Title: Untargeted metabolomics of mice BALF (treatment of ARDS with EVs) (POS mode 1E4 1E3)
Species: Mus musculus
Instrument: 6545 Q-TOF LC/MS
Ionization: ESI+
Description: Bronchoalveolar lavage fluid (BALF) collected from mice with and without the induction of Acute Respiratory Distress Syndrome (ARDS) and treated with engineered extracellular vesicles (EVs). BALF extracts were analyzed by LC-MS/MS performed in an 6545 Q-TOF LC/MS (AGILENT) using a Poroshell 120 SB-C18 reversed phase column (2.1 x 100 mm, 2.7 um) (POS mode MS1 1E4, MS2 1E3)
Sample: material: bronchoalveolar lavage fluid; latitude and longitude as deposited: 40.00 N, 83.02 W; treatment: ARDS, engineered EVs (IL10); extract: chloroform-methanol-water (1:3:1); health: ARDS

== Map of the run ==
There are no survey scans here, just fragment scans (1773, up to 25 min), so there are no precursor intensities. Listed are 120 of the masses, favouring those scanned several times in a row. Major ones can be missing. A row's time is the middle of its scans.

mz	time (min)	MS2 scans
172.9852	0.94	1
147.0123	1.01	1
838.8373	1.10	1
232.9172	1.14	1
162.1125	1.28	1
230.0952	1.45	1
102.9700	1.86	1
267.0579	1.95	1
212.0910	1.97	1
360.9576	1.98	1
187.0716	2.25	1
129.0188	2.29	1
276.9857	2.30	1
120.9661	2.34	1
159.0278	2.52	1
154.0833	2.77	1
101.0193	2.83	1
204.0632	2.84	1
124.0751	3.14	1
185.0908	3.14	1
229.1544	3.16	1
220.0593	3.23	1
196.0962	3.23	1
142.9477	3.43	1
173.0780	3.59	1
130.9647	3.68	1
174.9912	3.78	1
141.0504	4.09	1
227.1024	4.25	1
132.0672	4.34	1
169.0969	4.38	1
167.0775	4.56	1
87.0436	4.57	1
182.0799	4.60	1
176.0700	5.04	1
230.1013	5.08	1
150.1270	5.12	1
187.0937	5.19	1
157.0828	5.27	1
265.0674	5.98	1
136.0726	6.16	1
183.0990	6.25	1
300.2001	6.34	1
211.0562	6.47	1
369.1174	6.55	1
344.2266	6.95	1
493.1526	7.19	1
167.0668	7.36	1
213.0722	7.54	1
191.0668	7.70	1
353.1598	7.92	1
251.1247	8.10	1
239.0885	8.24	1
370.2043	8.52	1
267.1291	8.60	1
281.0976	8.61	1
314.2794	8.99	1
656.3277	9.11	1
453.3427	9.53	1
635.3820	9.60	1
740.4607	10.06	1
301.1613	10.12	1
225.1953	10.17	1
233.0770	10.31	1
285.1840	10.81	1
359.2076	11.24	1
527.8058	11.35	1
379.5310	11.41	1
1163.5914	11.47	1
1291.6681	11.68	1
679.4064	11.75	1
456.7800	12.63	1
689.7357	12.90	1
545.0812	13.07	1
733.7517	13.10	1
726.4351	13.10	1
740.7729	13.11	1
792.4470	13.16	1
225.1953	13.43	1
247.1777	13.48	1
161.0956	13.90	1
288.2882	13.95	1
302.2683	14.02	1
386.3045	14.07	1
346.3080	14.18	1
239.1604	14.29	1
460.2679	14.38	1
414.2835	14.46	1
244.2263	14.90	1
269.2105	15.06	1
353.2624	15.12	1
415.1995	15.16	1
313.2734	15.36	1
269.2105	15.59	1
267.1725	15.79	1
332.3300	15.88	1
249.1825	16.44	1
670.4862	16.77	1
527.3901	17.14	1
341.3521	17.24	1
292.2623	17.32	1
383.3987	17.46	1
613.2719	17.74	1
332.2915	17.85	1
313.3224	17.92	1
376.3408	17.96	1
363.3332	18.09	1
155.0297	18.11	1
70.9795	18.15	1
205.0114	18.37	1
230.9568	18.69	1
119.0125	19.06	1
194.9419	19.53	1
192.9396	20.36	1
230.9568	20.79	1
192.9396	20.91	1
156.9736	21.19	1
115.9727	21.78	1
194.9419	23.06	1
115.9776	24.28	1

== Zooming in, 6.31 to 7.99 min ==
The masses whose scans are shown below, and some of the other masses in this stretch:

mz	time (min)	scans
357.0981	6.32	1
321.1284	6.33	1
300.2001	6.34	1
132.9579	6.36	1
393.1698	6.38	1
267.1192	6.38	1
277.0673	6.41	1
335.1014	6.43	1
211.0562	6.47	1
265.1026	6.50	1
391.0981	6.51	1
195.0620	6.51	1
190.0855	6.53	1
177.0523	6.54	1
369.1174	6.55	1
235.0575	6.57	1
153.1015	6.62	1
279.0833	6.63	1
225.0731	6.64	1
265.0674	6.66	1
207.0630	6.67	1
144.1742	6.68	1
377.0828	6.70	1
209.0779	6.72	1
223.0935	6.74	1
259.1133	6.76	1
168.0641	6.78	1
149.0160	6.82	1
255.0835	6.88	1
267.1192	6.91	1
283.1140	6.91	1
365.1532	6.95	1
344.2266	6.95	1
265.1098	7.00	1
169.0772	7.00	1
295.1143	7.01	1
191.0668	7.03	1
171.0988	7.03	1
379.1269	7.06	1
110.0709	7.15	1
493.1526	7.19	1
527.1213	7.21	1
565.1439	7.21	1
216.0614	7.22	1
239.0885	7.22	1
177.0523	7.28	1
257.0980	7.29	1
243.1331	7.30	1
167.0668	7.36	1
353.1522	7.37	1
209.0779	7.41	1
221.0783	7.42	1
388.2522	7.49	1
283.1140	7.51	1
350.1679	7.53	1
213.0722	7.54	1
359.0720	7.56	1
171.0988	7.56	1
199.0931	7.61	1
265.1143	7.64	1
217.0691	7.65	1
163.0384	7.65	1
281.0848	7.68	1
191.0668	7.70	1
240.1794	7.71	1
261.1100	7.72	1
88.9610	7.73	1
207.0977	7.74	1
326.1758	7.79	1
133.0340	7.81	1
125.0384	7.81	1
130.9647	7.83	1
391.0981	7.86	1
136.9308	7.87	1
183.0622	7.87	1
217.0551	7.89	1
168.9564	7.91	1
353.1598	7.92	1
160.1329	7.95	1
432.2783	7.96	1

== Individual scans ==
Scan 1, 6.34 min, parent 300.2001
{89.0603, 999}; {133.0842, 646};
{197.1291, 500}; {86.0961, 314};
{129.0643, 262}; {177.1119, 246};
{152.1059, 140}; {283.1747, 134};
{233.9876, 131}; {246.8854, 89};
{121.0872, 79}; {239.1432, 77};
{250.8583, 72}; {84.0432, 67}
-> The ion is C12H30NO7+.

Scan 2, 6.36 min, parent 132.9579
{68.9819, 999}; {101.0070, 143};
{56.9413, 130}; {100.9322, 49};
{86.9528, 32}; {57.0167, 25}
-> Likely inorganic or metal-containing ion.

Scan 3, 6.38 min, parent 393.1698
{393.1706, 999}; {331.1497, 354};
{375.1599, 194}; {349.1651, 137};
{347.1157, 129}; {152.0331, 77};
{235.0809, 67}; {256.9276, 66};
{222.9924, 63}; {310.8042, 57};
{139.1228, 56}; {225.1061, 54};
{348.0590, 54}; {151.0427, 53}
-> Ion formula probably C24H25O5+. A better scan would help confirm this.

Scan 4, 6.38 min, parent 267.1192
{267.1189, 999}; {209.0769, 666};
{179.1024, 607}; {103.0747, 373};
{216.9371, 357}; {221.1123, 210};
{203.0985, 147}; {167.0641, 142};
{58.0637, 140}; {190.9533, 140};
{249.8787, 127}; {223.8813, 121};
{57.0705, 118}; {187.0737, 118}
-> Ion formula probably C12H20NaO5+. A better scan would help confirm this.

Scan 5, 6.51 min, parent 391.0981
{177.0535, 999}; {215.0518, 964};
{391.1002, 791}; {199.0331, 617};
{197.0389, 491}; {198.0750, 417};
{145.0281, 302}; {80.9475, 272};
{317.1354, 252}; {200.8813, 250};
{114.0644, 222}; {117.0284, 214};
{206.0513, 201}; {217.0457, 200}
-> Tentatively 3-O-Feruloylquinic acid, COc1cc(C=CC(=O)OC2CC(O)(C(=O)O)CC(O)C2O)ccc1O or a related isomer (C17H20O9, [M+Na]+).

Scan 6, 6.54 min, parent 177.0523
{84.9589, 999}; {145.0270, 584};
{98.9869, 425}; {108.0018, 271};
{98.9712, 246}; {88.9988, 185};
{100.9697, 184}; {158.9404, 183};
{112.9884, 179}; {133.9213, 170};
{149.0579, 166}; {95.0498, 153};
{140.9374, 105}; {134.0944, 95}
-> Neutral losses: CO to 149.0579, CH4O to 145.0270.

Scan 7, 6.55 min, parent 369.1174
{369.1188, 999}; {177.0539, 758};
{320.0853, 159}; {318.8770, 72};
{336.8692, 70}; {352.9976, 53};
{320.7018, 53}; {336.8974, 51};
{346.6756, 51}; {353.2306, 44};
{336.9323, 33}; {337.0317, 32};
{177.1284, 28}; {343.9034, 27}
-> Elutes with scan 5, and the two masses fit one molecule, C17H20O9, as [M+Na]+ there and [M+H]+ here. Tentatively 3-O-Feruloylquinic acid, COc1cc(C=CC(=O)OC2CC(O)(C(=O)O)CC(O)C2O)ccc1O or a related isomer (C17H20O9, [M+H]+). This ion alone may not settle the call.
Peaks: 177.0539 = C10H9O3+; 369.1188 = C17H21O9+ (precursor)

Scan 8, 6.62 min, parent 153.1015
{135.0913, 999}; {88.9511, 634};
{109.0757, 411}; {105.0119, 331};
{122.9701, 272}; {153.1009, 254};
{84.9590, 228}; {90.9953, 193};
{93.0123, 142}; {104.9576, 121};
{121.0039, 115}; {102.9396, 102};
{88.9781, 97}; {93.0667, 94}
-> C8H13N2O+; most likely C8H12N2O as [M+H]+. No structure assigned. Much of the strong signal is not assigned to this ion.

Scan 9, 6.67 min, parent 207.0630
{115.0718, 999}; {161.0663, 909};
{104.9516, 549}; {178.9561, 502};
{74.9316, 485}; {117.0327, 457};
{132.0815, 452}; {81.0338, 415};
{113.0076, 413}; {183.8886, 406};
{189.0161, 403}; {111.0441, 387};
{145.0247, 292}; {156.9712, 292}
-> No annotation.

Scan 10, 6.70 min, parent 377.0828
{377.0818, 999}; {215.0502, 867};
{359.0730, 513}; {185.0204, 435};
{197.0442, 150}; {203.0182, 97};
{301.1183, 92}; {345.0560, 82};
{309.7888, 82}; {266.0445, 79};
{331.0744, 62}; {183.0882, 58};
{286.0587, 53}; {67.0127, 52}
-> Ion formula probably C16H18NaO9+. The call may need more than this one scan.
Peaks: 185.0204 = C9H6NaO3+; 197.0442 = C9H9O5+; 203.0182 = C7H7O7+; 345.0560 = C15H14NaO8+; 359.0730 = C16H16NaO8+; 377.0818 = C16H18NaO9+ (precursor)

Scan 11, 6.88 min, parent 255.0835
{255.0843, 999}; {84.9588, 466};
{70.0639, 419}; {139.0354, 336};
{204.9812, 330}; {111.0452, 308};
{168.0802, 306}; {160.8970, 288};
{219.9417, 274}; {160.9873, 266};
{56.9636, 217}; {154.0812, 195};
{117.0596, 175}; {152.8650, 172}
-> Unassigned.

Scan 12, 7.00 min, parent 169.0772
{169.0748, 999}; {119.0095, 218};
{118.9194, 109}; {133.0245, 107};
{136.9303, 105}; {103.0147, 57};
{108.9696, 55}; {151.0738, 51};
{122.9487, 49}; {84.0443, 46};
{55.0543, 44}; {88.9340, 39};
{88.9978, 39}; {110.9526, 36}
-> No confident match or formula.

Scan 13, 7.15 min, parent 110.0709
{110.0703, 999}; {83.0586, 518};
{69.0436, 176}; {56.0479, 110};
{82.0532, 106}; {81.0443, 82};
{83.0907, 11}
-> No annotation.

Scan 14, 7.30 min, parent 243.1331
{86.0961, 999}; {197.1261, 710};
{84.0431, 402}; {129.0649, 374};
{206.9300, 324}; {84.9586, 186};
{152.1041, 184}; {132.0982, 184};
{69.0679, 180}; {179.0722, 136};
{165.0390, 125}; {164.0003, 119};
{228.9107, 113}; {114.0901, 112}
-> C11H19N2O4+; most likely C11H18N2O4 as [M+H]+. No structure assigned.

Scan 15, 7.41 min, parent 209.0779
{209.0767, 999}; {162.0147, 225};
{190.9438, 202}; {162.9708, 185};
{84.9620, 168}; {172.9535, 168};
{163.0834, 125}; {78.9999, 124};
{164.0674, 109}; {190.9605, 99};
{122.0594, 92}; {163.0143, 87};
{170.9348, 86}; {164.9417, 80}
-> Unknown.

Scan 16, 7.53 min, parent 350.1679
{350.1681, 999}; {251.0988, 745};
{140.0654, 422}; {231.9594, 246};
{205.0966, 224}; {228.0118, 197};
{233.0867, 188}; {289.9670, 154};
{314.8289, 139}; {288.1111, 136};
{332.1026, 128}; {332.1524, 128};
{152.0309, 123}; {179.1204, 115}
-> Ion formula probably C15H25N3NaO5+.

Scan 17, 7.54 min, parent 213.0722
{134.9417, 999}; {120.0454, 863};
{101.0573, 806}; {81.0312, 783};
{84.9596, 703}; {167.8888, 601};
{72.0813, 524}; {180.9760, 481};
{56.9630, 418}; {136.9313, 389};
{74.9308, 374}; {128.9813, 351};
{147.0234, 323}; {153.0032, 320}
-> Neutral losses: C5H8O4 to 81.0312.

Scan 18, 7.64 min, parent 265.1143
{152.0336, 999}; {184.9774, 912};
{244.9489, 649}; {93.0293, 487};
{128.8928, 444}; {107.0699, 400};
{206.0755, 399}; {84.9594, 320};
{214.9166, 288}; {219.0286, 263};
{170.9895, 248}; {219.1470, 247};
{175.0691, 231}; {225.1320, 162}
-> Not annotated.

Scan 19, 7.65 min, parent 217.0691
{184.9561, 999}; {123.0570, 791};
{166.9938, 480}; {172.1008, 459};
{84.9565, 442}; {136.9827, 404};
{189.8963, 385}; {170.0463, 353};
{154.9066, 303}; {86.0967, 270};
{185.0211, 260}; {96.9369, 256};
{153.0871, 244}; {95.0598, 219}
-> Not annotated.

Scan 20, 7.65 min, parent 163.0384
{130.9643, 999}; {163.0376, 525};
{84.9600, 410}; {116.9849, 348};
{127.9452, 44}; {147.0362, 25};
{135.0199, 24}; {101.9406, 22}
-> Likely inorganic or metal-containing ion.

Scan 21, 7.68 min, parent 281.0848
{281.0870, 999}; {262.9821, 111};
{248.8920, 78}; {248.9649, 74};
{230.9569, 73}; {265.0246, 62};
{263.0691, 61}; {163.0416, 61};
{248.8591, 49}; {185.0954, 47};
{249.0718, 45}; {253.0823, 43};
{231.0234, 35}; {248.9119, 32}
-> Unknown.

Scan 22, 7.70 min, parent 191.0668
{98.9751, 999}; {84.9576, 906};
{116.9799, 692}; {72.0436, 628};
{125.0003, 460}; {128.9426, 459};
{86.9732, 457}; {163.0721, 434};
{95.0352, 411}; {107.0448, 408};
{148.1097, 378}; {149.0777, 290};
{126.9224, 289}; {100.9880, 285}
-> Neutral losses: CO to 163.0721.

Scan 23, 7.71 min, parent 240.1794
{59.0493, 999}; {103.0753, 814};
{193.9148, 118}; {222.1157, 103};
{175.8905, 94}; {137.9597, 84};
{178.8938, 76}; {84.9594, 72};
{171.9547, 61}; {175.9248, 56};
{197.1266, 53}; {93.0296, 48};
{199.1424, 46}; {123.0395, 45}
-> [M+NH4]+ of C10H22O5, probably Tetraglyme, COCCOCCOCCOCCOC. Class: Organooxygen compounds. A better scan would help confirm this.
Structure candidates for C10H22O5 [M+NH4]+, most likely first: Tetraglyme, COCCOCCOCCOCCOC (0.87); not listed (0.13)
Peaks: 59.0493 = C3H7O+; 103.0753 = C5H11O2+

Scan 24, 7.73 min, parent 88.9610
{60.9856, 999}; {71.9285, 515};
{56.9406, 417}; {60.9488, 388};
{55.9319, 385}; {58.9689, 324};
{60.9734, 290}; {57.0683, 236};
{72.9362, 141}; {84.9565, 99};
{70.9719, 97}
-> Likely inorganic or metal-containing ion.

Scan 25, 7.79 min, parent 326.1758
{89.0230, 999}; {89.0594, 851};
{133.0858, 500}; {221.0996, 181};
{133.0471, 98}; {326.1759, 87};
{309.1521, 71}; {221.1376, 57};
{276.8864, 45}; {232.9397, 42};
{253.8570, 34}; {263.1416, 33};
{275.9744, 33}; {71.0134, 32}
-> Ranked ion formulas (unconfirmed): C12H28N3O5S+ 0.22.

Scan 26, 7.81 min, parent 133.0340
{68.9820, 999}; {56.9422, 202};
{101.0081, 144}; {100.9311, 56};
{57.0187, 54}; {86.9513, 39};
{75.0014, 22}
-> Likely magnesium adduct ion: MgC3H9O4+.

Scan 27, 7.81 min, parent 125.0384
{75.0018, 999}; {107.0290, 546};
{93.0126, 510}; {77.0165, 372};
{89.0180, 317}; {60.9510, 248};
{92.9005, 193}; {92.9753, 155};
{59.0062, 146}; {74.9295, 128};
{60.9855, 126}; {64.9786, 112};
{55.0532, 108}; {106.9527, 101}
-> Likely aluminium adduct ion: AlC2H10O4+.

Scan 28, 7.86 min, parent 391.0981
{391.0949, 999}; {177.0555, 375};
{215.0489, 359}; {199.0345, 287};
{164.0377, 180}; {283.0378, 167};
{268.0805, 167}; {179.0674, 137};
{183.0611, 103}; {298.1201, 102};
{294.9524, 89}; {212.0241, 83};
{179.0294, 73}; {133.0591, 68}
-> Ranked ion formulas (unconfirmed): C15H23N2O6S2+ 0.17; C17H20N4O3PS+ 0.09. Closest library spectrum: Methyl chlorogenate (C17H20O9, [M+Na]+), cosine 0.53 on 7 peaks; too weak to name it.

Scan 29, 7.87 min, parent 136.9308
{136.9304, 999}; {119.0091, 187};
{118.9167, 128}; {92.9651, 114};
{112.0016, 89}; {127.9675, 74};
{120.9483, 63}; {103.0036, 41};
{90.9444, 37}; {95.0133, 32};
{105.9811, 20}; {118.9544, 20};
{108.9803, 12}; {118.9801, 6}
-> No confident match or formula.

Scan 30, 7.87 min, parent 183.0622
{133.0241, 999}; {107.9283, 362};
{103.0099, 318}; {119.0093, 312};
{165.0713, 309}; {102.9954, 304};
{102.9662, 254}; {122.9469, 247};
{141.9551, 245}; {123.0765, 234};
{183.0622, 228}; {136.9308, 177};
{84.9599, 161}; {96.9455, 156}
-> Ion formula probably C7H12NaO4+. Much of the strong signal is not assigned to this ion.

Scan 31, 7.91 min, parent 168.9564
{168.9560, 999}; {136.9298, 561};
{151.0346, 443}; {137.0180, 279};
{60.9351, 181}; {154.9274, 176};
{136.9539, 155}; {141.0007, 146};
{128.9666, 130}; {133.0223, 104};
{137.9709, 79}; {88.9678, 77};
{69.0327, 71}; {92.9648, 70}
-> Likely inorganic or metal-containing ion. A better scan would help confirm this.

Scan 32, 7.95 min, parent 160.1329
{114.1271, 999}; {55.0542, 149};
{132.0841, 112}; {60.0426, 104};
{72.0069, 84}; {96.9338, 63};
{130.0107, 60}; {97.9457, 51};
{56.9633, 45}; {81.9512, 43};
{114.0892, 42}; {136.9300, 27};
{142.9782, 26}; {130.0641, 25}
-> The ion is C8H18NO2+. Class: Carboxylic acids and derivatives.
Peaks: 55.0542 = C4H7+; 114.1271 = C7H16N+

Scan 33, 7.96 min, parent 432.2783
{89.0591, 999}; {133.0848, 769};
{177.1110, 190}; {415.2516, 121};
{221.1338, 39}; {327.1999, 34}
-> [M+NH4]+ of C18H38O10, probably Nonaethylene glycol, OCCOCCOCCOCCOCCOCCOCCOCCOCCO. Class: Organooxygen compounds.
Structure candidates for C18H38O10 [M+NH4]+, most likely first: Nonaethylene glycol, OCCOCCOCCOCCOCCOCCOCCOCCOCCO (0.88); not listed (0.12)
Peaks: 89.0591 = C4H9O2+; 133.0848 = C6H13O3+; 177.1110 = C8H17O4+; 415.2516 = C18H39O10+

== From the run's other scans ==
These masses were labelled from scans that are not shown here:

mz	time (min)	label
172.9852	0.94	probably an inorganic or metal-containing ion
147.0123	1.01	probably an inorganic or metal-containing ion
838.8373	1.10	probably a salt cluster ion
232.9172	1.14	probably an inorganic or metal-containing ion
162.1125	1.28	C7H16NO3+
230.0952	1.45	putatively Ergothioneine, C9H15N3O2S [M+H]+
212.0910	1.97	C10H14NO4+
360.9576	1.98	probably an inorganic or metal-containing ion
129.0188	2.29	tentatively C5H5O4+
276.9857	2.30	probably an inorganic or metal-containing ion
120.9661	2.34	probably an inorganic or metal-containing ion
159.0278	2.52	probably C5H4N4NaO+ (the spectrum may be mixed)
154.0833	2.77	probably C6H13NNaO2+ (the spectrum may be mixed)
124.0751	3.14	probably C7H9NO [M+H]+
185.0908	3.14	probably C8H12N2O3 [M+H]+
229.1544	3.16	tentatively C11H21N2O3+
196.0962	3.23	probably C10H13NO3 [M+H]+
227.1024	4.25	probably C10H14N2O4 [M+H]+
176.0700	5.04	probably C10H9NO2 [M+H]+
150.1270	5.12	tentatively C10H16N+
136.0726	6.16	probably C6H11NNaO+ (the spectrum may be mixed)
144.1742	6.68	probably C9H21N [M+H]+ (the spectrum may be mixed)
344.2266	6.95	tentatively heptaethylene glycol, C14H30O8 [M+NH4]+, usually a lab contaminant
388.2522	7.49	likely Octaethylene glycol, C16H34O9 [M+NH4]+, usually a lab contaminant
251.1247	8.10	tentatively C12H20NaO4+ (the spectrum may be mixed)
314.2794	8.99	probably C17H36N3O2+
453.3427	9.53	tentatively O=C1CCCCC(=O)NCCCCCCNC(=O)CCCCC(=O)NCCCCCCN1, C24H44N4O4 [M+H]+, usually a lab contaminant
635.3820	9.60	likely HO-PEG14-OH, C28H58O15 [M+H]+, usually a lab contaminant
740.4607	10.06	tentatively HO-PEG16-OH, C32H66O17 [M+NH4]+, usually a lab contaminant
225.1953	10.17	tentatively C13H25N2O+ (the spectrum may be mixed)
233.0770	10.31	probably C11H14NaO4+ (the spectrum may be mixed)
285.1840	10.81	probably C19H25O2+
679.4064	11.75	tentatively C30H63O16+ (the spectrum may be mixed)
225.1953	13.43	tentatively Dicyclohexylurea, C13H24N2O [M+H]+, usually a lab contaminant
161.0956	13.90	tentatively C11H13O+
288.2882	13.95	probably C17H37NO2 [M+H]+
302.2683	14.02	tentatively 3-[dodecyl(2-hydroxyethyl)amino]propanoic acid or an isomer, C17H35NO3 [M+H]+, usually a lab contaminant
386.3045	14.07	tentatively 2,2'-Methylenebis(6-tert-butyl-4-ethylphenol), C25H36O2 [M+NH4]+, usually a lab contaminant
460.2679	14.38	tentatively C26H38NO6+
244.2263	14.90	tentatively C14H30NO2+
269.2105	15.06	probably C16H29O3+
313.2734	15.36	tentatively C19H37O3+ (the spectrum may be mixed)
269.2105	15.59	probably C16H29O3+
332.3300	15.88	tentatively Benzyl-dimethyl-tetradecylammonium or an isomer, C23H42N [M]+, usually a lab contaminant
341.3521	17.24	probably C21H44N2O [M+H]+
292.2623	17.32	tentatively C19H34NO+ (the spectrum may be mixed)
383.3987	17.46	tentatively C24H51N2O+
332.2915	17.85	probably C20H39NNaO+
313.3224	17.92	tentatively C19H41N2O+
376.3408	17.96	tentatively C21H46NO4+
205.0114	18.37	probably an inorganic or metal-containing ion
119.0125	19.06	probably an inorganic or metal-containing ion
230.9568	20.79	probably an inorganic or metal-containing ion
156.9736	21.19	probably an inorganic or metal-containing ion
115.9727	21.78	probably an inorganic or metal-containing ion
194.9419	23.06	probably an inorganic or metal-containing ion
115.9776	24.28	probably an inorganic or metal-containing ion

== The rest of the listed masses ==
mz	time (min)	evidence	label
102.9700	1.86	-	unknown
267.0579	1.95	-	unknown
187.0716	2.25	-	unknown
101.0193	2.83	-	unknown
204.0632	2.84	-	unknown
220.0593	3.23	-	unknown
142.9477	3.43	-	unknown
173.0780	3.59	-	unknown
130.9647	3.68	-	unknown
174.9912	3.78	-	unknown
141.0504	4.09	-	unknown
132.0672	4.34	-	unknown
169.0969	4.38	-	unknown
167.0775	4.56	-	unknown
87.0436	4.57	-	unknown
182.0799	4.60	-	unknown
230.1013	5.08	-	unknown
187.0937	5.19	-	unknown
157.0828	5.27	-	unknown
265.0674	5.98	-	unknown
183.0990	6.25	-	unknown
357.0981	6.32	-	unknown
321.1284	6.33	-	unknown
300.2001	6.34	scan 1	probably C12H30NO7+
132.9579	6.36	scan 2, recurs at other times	probably an inorganic or metal-containing ion (perhaps background, or a peak's tail)
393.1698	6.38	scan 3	tentatively C24H25O5+
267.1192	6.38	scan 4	tentatively C12H20NaO5+
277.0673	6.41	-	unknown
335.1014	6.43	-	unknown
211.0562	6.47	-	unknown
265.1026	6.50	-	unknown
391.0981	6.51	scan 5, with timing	probably [M+Na]+ of the molecule that gives 369.1174 (tentatively 3-O-Feruloylquinic acid or an isomer)
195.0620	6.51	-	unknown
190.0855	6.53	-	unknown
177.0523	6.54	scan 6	unknown
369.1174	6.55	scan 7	tentatively 3-O-Feruloylquinic acid or an isomer, C17H20O9 [M+H]+
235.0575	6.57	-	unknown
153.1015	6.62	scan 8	probably C8H12N2O [M+H]+ (the spectrum may be mixed)
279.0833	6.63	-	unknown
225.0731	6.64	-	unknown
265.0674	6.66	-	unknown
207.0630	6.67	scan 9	unknown
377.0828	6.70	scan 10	tentatively C16H18NaO9+
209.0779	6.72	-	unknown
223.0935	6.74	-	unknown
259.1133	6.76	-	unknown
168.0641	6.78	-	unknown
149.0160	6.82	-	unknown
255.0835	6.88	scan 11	unknown
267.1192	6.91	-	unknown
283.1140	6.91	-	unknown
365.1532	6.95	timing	probably [M+K]+ of the molecule that gives 344.2266 (tentatively heptaethylene glycol), usually a lab contaminant
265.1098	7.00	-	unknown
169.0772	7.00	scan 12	unknown
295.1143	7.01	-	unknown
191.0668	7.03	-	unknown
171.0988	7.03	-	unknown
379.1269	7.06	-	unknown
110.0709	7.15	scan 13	unknown
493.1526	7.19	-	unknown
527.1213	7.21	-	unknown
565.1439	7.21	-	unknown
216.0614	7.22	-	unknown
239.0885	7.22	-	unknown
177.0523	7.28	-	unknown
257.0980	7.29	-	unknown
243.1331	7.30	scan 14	probably C11H18N2O4 [M+H]+
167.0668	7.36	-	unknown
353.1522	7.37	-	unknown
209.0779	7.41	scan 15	unknown
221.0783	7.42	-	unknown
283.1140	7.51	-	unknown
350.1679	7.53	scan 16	tentatively C15H25N3NaO5+
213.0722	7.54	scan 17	unknown
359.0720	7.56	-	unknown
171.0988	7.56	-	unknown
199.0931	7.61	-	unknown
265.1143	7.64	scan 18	unknown
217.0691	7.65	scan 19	unknown
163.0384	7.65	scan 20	probably an inorganic or metal-containing ion
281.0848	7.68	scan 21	unknown
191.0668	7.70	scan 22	unknown
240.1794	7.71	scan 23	likely Tetraglyme, C10H22O5 [M+NH4]+, usually a lab contaminant
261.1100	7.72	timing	probably [M+K]+ of the molecule that gives 240.1794 (likely Tetraglyme), usually a lab contaminant
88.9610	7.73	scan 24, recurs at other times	probably an inorganic or metal-containing ion (perhaps background, or a peak's tail)
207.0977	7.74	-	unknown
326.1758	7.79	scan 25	unknown
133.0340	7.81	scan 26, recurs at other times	probably a magnesium adduct ion (perhaps background, or a peak's tail)
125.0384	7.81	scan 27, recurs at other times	probably an aluminium adduct ion (perhaps background, or a peak's tail)
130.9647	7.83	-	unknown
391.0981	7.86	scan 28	unknown
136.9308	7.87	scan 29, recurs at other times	unknown (perhaps background, or a peak's tail)
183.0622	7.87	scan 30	tentatively C7H12NaO4+ (the spectrum may be mixed)
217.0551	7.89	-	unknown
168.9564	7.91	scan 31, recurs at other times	probably an inorganic or metal-containing ion (perhaps background, or a peak's tail)
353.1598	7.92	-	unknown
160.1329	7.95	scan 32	C8H18NO2+
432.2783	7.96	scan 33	likely Nonaethylene glycol, C18H38O10 [M+NH4]+, usually a lab contaminant
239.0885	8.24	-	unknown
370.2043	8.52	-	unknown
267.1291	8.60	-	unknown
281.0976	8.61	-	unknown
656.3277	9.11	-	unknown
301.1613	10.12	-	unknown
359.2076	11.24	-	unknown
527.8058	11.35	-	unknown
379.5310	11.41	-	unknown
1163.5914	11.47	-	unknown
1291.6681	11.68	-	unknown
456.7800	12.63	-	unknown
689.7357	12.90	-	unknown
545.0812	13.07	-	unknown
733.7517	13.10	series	likely an ethoxylated polymer, in a series 44.026 Da apart in neutral mass
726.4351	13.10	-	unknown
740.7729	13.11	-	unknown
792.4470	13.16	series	likely an ethoxylated polymer, in a series 44.026 Da apart in neutral mass
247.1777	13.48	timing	probably [M+Na]+ of the molecule that gives 225.1953 (tentatively Dicyclohexylurea), usually a lab contaminant
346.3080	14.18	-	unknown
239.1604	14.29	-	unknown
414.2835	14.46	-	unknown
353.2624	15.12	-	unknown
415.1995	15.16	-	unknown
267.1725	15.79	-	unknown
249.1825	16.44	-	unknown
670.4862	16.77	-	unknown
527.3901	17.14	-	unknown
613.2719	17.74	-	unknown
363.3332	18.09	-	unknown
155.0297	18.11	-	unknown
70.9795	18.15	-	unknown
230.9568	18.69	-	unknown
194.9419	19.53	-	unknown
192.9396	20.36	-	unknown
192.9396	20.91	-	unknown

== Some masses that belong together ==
- At 6.55 min, 2 masses probably come from one molecule, tentatively 3-O-Feruloylquinic acid or an isomer (C17H20O9): 369.1174 [M+H]+ and 391.0981 [M+Na]+.
- At 6.95 min, 2 masses probably come from one molecule, tentatively heptaethylene glycol (C14H30O8), usually a lab contaminant: 344.2266 [M+NH4]+ and 365.1532 [M+K]+.
- At 7.71 min, 2 masses probably come from one molecule, likely Tetraglyme (C10H22O5), usually a lab contaminant: 240.1794 [M+NH4]+ and 261.1100 [M+K]+.
- At 13.43 min, 2 masses probably come from one molecule, tentatively Dicyclohexylurea (C13H24N2O), usually a lab contaminant: 225.1953 [M+H]+ and 247.1777 [M+Na]+.